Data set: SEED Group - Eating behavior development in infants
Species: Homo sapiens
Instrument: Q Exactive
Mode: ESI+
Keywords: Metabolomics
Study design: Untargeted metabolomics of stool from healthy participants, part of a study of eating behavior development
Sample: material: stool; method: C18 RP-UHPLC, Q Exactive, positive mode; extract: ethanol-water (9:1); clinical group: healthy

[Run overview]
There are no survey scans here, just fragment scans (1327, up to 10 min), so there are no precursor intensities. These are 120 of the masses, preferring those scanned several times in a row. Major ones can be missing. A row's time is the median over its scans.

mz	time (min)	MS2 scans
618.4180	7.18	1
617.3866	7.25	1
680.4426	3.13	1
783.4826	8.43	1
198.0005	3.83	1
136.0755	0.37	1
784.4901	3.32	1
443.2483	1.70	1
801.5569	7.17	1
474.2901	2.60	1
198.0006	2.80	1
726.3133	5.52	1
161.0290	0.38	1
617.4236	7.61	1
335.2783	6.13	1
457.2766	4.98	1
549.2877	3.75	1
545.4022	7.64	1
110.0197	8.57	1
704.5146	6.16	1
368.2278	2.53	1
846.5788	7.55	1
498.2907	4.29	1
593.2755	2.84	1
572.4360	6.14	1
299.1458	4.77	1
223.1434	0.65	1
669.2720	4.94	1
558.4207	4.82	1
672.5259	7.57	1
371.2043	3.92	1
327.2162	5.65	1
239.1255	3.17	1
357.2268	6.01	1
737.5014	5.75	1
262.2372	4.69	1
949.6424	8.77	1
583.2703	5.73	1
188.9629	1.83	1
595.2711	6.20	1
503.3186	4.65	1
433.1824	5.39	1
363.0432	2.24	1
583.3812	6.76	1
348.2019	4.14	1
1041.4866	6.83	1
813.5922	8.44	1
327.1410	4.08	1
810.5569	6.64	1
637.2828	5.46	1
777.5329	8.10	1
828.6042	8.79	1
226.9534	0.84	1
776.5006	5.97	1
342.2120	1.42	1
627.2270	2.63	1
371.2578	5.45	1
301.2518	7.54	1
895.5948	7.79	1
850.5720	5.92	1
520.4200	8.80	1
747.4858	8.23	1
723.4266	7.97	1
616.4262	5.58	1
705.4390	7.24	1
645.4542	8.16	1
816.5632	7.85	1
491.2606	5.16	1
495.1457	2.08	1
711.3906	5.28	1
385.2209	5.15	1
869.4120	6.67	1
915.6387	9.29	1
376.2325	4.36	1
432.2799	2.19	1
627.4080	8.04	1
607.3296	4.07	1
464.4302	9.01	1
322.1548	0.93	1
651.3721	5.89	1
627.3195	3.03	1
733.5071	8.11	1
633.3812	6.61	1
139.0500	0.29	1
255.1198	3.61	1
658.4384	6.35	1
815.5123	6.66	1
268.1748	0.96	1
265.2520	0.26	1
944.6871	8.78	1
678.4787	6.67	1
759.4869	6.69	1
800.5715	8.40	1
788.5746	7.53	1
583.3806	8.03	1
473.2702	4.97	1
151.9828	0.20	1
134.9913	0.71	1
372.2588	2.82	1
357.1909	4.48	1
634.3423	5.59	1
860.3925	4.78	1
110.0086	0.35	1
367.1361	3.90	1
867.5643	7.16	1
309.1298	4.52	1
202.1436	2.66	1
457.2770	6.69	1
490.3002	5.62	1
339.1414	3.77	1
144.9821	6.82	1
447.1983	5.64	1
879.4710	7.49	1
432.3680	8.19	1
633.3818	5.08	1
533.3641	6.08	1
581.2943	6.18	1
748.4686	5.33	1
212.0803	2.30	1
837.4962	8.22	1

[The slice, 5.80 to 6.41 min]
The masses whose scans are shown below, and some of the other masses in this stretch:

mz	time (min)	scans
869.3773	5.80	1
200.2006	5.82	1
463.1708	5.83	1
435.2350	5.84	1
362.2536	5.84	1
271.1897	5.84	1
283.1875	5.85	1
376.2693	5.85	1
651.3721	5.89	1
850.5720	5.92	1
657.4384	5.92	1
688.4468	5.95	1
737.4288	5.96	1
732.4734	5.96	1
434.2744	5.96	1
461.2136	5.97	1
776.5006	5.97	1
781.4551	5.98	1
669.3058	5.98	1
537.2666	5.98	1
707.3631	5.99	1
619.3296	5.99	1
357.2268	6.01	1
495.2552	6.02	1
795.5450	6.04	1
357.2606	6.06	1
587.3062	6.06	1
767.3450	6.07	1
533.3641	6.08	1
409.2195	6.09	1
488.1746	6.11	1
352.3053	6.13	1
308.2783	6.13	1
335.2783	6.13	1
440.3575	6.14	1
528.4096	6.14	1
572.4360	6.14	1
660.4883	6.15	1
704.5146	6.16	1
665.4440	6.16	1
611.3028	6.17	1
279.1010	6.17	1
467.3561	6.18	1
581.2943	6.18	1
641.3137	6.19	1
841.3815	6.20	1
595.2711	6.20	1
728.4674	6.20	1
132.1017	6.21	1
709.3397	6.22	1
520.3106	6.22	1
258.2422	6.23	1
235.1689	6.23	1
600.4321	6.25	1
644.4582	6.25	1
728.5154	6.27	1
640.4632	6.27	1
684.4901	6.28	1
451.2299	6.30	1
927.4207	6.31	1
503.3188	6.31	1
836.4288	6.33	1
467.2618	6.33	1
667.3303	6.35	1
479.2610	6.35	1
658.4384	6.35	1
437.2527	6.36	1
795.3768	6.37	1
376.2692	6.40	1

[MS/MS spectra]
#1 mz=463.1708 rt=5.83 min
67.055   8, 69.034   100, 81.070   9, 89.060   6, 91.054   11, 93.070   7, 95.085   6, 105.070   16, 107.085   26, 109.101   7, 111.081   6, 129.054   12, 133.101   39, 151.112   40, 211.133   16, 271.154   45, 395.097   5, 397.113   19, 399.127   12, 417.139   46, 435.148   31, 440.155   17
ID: Small ions: 151.112 C10H15O+, 129.054 C6H9O3+, 107.085 C8H11+, 105.070 C8H9+, 69.034 C4H5O+. No formula scored well. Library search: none.

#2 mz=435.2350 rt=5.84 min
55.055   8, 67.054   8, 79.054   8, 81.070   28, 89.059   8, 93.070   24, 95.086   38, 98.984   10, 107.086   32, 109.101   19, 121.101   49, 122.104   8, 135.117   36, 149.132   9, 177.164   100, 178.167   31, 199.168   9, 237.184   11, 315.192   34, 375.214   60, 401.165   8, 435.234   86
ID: Likely formula C22H36O7 ([M+Na]+, ion C22H36NaO7+). Estimated probability 0.97.

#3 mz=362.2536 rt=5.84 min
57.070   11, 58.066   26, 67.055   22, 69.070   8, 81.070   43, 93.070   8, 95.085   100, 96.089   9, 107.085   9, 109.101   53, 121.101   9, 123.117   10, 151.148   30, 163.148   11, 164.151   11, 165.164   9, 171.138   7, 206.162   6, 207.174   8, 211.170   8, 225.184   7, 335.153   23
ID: Composition C18H36NO6+; not identified further. Estimated probability 1.00.

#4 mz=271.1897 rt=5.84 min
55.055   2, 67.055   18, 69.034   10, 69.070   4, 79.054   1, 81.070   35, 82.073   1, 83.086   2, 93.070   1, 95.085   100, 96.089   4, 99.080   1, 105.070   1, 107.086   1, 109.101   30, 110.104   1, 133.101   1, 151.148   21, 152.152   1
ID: Likely formula C15H26O4 ([M+H]+, ion C15H27O4+). Estimated probability 0.90.

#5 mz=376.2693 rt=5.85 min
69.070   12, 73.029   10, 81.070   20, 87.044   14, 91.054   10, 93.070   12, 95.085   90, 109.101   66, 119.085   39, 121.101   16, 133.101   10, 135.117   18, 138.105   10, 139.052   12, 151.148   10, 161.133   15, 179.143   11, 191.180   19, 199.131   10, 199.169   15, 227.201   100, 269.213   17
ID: Likely formula C19H34O6 ([M+NH4]+, ion C19H38NO6+). Estimated probability 0.79.

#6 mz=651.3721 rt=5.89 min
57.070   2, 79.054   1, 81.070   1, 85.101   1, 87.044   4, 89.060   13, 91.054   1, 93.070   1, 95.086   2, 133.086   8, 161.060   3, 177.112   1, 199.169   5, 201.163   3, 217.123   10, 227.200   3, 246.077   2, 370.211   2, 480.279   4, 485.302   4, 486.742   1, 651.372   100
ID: Small ions: 95.086 C7H11+, 89.060 C4H9O2+, 87.044 C4H7O2+, 85.101 C6H13+, 57.070 C4H9+. Possible markers: 89.060 (polyethylene glycol unit). No formula scored well. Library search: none.

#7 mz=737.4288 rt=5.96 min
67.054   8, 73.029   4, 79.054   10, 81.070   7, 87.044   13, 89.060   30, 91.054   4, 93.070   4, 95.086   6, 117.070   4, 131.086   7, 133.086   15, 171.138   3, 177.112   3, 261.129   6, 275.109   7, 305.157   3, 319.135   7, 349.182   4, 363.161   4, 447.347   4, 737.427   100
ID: [M+Na]+ of C34H66O15; best candidate, uncertain: CCCCCCCCCC(=O)OCCOCCOCCOCCOCCOCCOCCOCCOCCOCCOCCOCC(=O)O. Estimated probability 0.51. Class: Carboxylic acids and derivatives. Another ion of the same compound would help confirm this.

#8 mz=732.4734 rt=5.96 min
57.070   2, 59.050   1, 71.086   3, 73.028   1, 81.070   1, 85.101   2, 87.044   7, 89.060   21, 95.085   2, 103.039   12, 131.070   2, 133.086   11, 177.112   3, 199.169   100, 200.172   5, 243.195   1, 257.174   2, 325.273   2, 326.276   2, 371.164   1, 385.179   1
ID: Comes out with scan 7, and the two masses fit one molecule, C34H66O15, as [M+Na]+ there and [M+NH4]+ here. [M+NH4]+ of C34H66O15; best candidate, uncertain: CCCCCCCCCC(=O)OCCOCCOCCOCCOCCOCCOCCOCCOCCOCCOCCOCC(=O)O. Estimated probability 0.56.
Structure candidates for C34H66O15 [M+NH4]+, most likely first:
- CCCCCCCCCC(=O)OCCOCCOCCOCCOCCOCCOCCOCCOCCOCCOCCOCC(=O)O (0.56)
- CCCCCCCCCC(=O)OCCOC(=O)COCCOCCOCCOCCOCCOCCOCCOCCOCCOCCO (in silico) (0.05)
- none of these (0.39)

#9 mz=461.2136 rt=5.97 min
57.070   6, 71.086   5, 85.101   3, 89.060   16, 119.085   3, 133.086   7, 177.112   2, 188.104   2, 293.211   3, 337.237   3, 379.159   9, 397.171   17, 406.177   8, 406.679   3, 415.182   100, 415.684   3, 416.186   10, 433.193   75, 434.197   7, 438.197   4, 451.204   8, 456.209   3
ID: Small ions: 89.060 C4H9O2+, 71.086 C5H11+, 57.070 C4H9+. Possible markers: 89.060 (polyethylene glycol unit). No formula scored well. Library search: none.

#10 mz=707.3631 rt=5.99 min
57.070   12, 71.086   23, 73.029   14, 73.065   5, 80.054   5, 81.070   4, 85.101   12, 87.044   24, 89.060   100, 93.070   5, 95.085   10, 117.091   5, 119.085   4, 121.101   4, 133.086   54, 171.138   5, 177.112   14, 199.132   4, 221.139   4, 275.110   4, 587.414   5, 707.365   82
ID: Small ions: 89.060 C4H9O2+, 87.044 C4H7O2+, 85.101 C6H13+, 73.029 C3H5O2+, 71.086 C5H11+. Possible markers: 89.060 (polyethylene glycol unit). Tentative formulas, best first: C37H55O13+, score 0.67. Top candidate: [M+H]+ of C37H54O13. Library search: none.

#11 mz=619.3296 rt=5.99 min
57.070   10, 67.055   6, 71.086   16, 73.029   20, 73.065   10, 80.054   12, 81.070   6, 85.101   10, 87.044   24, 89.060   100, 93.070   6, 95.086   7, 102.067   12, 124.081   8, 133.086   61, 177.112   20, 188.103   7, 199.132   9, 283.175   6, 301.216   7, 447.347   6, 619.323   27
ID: Small ions: 89.060 C4H9O2+, 87.044 C4H7O2+, 85.101 C6H13+, 73.029 C3H5O2+, 71.086 C5H11+. Possible markers: 89.060 (polyethylene glycol unit). Tentative formulas, best first: C34H51O8S+, score 0.16; C30H51O13+, score 0.13. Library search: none.

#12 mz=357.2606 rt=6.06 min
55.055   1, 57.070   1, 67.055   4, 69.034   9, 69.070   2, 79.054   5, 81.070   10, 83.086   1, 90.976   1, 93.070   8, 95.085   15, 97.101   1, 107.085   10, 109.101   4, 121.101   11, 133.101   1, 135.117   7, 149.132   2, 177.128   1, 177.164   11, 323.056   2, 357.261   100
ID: Tentatively 2-[2-[2-(2-decoxyethoxy)ethoxy]ethoxy]ethanol, CCCCCCCCCCOCCOCCOCCOCCO or a related isomer (C18H38O5, [M+Na]+). Another ion of the same compound would help confirm this. Estimated probability 0.62.

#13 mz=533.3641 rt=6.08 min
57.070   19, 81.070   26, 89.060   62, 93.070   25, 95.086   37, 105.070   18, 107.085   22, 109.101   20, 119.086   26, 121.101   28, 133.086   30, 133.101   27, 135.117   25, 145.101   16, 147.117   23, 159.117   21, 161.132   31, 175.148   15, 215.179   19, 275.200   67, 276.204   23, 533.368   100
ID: Small ions: 161.132 C12H17+, 121.101 C9H13+, 119.086 C9H11+, 95.086 C7H11+, 89.060 C4H9O2+. Possible markers: 89.060 (polyethylene glycol unit). No formula scored well. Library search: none.

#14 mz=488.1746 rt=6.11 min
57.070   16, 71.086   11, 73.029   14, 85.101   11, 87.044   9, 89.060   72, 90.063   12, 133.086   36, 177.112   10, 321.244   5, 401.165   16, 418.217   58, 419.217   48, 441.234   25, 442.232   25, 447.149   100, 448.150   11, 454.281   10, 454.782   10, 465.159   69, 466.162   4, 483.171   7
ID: Small ions: 89.060 C4H9O2+, 85.101 C6H13+, 73.029 C3H5O2+, 71.086 C5H11+, 57.070 C4H9+. Possible markers: 89.060 (polyethylene glycol unit). No formula scored well. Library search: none.

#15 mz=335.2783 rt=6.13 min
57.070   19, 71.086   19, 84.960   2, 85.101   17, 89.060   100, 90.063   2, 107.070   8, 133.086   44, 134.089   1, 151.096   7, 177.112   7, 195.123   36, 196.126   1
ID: Comes out with scan 12, and the two masses fit one molecule, C18H38O5, as [M+Na]+ there and [M+H]+ here. Tentatively 2-[2-[2-(2-decoxyethoxy)ethoxy]ethoxy]ethanol, CCCCCCCCCCOCCOCCOCCOCCO or a related isomer (C18H38O5, [M+H]+). Estimated probability 0.70.

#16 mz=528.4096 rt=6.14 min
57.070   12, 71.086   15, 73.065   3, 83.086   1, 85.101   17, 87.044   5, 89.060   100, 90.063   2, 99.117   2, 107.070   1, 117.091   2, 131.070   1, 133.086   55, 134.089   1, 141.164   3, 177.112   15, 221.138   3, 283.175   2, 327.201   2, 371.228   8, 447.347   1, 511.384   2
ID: [M+NH4]+ of C26H54O9; probably CCCCCCCCCCOCCOCCOCCOCCOCCOCCOCCOCCO or a near isomer. Estimated probability 0.71. Class: Organooxygen compounds.

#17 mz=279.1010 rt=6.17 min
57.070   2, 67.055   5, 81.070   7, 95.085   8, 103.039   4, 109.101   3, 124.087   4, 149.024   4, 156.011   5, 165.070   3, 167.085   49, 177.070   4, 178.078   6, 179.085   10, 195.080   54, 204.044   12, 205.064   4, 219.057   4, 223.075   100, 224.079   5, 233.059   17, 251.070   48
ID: Precursor loses C2H4 to 251.070, C2H6O to 233.059. Likely formula C18H14O3 ([M+H]+, ion C18H15O3+). Estimated probability 0.80.
Structure candidates for C18H14O3 [M+H]+, most likely first:
- 2-ethoxy-3-phenylnaphthalene-1,4-dione, CCOC1=C(c2ccccc2)C(=O)c2ccccc2C1=O (0.10)
- 2-ethoxy-6-phenylnaphthalene-1,4-dione, CCOC1=CC(=O)c2cc(-c3ccccc3)ccc2C1=O (0.03)
- none of these (0.87)

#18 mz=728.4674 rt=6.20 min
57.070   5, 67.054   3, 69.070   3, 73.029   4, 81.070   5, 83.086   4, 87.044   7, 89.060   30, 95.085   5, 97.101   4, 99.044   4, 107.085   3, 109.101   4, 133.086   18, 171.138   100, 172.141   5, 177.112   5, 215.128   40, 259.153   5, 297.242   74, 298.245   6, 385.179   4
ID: Small ions: 171.138 C10H19O2+, 89.060 C4H9O2+, 87.044 C4H7O2+, 57.070 C4H9+. Possible markers: 89.060 (polyethylene glycol unit). Tentative formulas, best first: C37H66N3O11+, score 0.19. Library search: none.

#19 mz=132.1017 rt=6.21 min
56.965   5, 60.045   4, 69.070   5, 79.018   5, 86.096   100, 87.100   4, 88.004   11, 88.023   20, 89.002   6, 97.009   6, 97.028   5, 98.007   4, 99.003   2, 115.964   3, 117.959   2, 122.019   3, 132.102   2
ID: Precursor loses CH2O2 to 86.096. Tentatively Leucine, CC(C)CC(N)C(=O)O or a related isomer (C6H13NO2, [M+H]+). Estimated probability 0.50. Class: Carboxylic acids and derivatives.

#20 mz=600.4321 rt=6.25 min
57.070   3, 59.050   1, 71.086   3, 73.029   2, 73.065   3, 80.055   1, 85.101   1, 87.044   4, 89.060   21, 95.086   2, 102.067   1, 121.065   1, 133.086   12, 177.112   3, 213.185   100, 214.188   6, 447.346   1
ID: Likely formula C29H58O11 ([M+NH4]+, ion C29H62NO11+). Estimated probability 0.89. Class: Fatty Acyls.
Structure candidates for C29H58O11 [M+NH4]+, most likely first:
- CCCCCCCCCCC(=O)OCCOCCOCCOCCOCCOCCOCCOCCOCCO (in silico) (0.19)
- none of these (0.81)

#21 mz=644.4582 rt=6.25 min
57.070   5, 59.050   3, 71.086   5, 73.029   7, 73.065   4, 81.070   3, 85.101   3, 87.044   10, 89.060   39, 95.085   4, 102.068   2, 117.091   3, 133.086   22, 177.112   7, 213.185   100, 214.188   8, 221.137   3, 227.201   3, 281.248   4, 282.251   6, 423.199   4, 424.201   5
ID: Likely formula C31H62O12 ([M+NH4]+, ion C31H66NO12+). Estimated probability 0.88.
Structure candidates for C31H62O12 [M+NH4]+, most likely first:
- CCCCCCCCCCC(=O)OCCOCCOCCOCCOCCOCCOCCOCCOCCOCCO (in silico) (0.20)
- none of these (0.80)

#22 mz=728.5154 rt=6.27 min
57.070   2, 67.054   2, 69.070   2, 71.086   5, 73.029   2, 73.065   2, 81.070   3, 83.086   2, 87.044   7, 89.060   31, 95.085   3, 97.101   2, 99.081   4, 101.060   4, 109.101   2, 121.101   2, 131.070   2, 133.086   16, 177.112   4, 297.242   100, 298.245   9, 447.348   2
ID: Likely formula C36H70O13 ([M+NH4]+, ion C36H74NO13+). Estimated probability 0.82.
Structure candidates for C36H70O13 [M+NH4]+, most likely first:
- O=CCCCCCCCCCCCCCCC(=O)OCCOCCOCCOCCOCCOCCOCCOCCOCCOCCO (in silico) (0.08)
- O=C(O)CCCCCCCCCCCCCCCCC(=O)OCCOCCOCCOCCOCCOCCOCCOCCOCCO (in silico) (0.03)
- none of these (0.89)

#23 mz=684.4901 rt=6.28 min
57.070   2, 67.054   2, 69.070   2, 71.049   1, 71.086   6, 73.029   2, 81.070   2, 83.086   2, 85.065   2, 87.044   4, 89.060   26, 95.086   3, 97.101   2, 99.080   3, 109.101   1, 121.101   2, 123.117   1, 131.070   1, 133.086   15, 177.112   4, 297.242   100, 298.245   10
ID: Likely formula C34H66O12 ([M+NH4]+, ion C34H70NO12+). Estimated probability 0.79.

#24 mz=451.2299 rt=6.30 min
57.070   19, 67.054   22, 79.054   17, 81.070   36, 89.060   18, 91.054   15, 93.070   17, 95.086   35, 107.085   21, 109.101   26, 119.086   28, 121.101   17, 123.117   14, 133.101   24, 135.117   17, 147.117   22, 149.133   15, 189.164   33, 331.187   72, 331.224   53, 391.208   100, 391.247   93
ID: Precursor loses C2H4O2 to 391.208. Small ions: 119.086 C9H11+, 109.101 C8H13+, 95.086 C7H11+, 81.070 C6H9+, 67.054 C5H7+. Tentative formulas, best first: C22H36NaO8+, score 0.23. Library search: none.

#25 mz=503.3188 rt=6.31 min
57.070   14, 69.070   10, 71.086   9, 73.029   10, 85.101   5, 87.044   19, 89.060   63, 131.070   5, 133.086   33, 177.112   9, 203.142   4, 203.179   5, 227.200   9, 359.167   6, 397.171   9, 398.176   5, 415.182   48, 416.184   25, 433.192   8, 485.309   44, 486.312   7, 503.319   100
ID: Precursor loses H2O to 485.309. Best ion formula, uncertain: C24H48NaO9+. A better scan would help confirm this. Estimated probability 0.70.
Structure candidates for C24H48O9 [M+Na]+, most likely first:
- CCCCCCCCCCOCCOCCOCCOCCOCCOCCOCC(=O)O (0.28)
- none of these (0.72)

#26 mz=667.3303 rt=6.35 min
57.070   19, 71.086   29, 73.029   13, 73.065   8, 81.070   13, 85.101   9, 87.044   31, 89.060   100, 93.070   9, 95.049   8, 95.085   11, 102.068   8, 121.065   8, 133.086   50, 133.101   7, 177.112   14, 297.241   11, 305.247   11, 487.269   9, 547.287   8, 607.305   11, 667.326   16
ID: Small ions: 89.060 C4H9O2+, 87.044 C4H7O2+, 73.029 C3H5O2+, 71.086 C5H11+, 57.070 C4H9+. Possible markers: 89.060 (polyethylene glycol unit). Tentative formulas, best first: C34H51O13+, score 0.37. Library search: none.

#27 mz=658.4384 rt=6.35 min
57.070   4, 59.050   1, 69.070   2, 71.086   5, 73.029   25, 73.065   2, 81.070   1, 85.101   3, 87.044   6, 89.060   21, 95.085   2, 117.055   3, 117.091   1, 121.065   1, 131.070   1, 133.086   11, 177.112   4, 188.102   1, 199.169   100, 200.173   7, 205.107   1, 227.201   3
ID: Small ions: 89.060 C4H9O2+, 87.044 C4H7O2+, 73.029 C3H5O2+, 71.086 C5H11+. Possible markers: 89.060 (polyethylene glycol unit). Tentative formulas, best first: C31H64NO13+, score 0.30. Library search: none.

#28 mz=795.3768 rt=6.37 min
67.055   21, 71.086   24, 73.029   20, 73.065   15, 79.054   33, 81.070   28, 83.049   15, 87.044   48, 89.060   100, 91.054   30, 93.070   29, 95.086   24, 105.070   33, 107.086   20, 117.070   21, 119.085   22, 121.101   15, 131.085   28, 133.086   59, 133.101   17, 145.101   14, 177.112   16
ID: Small ions: 105.070 C8H9+, 91.054 C7H7+, 89.060 C4H9O2+, 87.044 C4H7O2+, 79.054 C6H7+. Possible markers: 91.054 (benzyl or tropylium), 89.060 (polyethylene glycol unit). No formula scored well. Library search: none.

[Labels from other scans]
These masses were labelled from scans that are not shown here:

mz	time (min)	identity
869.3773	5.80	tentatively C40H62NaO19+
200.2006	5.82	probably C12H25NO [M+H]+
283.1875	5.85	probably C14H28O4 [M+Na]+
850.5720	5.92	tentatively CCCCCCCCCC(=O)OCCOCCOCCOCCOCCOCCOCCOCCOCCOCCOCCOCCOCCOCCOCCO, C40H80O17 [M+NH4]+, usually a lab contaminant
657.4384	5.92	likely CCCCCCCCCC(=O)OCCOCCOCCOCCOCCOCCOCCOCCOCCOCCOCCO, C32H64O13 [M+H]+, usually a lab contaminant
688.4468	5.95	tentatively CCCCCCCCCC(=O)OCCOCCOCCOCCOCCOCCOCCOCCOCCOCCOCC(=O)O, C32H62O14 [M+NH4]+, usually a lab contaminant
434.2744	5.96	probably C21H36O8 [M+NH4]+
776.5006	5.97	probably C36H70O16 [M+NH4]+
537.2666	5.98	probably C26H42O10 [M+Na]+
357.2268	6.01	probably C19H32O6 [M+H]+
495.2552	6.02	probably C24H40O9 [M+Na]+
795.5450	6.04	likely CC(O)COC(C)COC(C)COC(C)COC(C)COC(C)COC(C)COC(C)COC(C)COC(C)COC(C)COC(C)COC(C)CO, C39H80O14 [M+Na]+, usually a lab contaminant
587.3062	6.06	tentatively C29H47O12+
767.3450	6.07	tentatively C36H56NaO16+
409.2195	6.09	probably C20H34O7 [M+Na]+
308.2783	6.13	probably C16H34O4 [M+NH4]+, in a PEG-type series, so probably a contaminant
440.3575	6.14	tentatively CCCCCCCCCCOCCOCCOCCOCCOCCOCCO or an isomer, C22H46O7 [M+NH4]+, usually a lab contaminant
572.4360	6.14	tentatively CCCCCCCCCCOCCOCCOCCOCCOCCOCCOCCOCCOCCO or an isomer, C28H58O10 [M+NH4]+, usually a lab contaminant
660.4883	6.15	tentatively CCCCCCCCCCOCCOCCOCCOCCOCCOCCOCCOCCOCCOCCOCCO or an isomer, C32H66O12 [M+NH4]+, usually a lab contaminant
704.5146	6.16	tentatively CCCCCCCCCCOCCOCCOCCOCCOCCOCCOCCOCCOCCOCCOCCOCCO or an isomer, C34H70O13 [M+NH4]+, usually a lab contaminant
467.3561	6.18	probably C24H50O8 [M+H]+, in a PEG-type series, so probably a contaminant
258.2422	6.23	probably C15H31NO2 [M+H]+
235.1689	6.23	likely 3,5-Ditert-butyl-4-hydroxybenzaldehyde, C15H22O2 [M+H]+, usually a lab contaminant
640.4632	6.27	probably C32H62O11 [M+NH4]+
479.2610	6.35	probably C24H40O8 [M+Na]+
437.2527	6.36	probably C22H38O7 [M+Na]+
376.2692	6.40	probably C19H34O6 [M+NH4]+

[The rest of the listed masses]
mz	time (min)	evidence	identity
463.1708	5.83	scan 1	unknown
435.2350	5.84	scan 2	probably C22H36O7 [M+Na]+
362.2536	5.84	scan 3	C18H36NO6+
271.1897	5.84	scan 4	probably C15H26O4 [M+H]+
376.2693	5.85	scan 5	probably C19H34O6 [M+NH4]+
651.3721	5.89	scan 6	unknown
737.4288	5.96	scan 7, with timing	probably [M+Na]+ of the molecule that gives 732.4734 (C34H66O15), usually a lab contaminant
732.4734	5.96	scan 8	tentatively CCCCCCCCCC(=O)OCCOCCOCCOCCOCCOCCOCCOCCOCCOCCOCCOCC(=O)O, C34H66O15 [M+NH4]+, usually a lab contaminant
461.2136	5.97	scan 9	unknown
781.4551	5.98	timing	probably [M+Na]+ of the molecule that gives 776.5006 (C36H70O16)
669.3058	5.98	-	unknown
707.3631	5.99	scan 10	unknown
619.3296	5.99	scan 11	unknown
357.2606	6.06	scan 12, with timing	probably [M+Na]+ of the molecule that gives 335.2783 (C18H38O5), usually a lab contaminant
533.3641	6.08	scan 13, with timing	probably [M+Na]+ of the molecule that gives 528.4096 (likely CCCCCCCCCCOCCOCCOCCOCCOCCOCCOCCOCCO or an isomer), usually a lab contaminant
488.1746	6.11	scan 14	unknown
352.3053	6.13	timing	probably [M+NH4]+ of the molecule that gives 335.2783 (C18H38O5), usually a lab contaminant
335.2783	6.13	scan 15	tentatively 2-[2-[2-(2-decoxyethoxy)ethoxy]ethoxy]ethanol or an isomer, C18H38O5 [M+H]+, usually a lab contaminant
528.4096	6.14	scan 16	likely CCCCCCCCCCOCCOCCOCCOCCOCCOCCOCCOCCO or an isomer, C26H54O9 [M+NH4]+, usually a lab contaminant
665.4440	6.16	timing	probably [M+Na]+ of the molecule that gives 660.4883 (tentatively CCCCCCCCCCOCCOCCOCCOCCOCCOCCOCCOCCOCCOCCOCCO or an isomer), usually a lab contaminant
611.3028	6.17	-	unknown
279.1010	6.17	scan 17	probably C18H14O3 [M+H]+
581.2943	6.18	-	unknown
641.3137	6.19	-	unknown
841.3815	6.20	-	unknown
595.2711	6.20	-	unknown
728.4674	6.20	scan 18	unknown
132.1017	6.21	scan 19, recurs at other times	tentatively Leucine or an isomer, C6H13NO2 [M+H]+ (perhaps background, or a peak's tail)
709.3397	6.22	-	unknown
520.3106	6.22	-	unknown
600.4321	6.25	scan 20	probably C29H58O11 [M+NH4]+
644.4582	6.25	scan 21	probably C31H62O12 [M+NH4]+
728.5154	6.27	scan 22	probably C36H70O13 [M+NH4]+
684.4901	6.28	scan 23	probably C34H66O12 [M+NH4]+
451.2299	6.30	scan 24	unknown
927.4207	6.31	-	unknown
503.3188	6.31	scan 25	tentatively C24H48NaO9+
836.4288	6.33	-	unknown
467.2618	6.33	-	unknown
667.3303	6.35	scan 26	unknown
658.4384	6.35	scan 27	unknown
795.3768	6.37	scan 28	unknown

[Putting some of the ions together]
- At 5.96 min, 2 masses probably come from one molecule, tentatively CCCCCCCCCC(=O)OCCOCCOCCOCCOCCOCCOCCOCCOCCOCCOCCOCC(=O)O (C34H66O15), usually a lab contaminant: 732.4734 [M+NH4]+ and 737.4288 [M+Na]+.
- At 5.97 min, 2 masses probably come from one molecule, C36H70O16: 776.5006 [M+NH4]+ and 781.4551 [M+Na]+.
- At 6.13 min, 3 masses probably come from one molecule, tentatively 2-[2-[2-(2-decoxyethoxy)ethoxy]ethoxy]ethanol or an isomer (C18H38O5), usually a lab contaminant: 335.2783 [M+H]+, 357.2606 [M+Na]+ and 352.3053 [M+NH4]+.
- At 6.14 min, 2 masses probably come from one molecule, likely CCCCCCCCCCOCCOCCOCCOCCOCCOCCOCCOCCO or an isomer (C26H54O9), usually a lab contaminant: 528.4096 [M+NH4]+ and 533.3641 [M+Na]+.
- At 6.15 min, 2 masses probably come from one molecule, tentatively CCCCCCCCCCOCCOCCOCCOCCOCCOCCOCCOCCOCCOCCOCCO or an isomer (C32H66O12), usually a lab contaminant: 660.4883 [M+NH4]+ and 665.4440 [M+Na]+.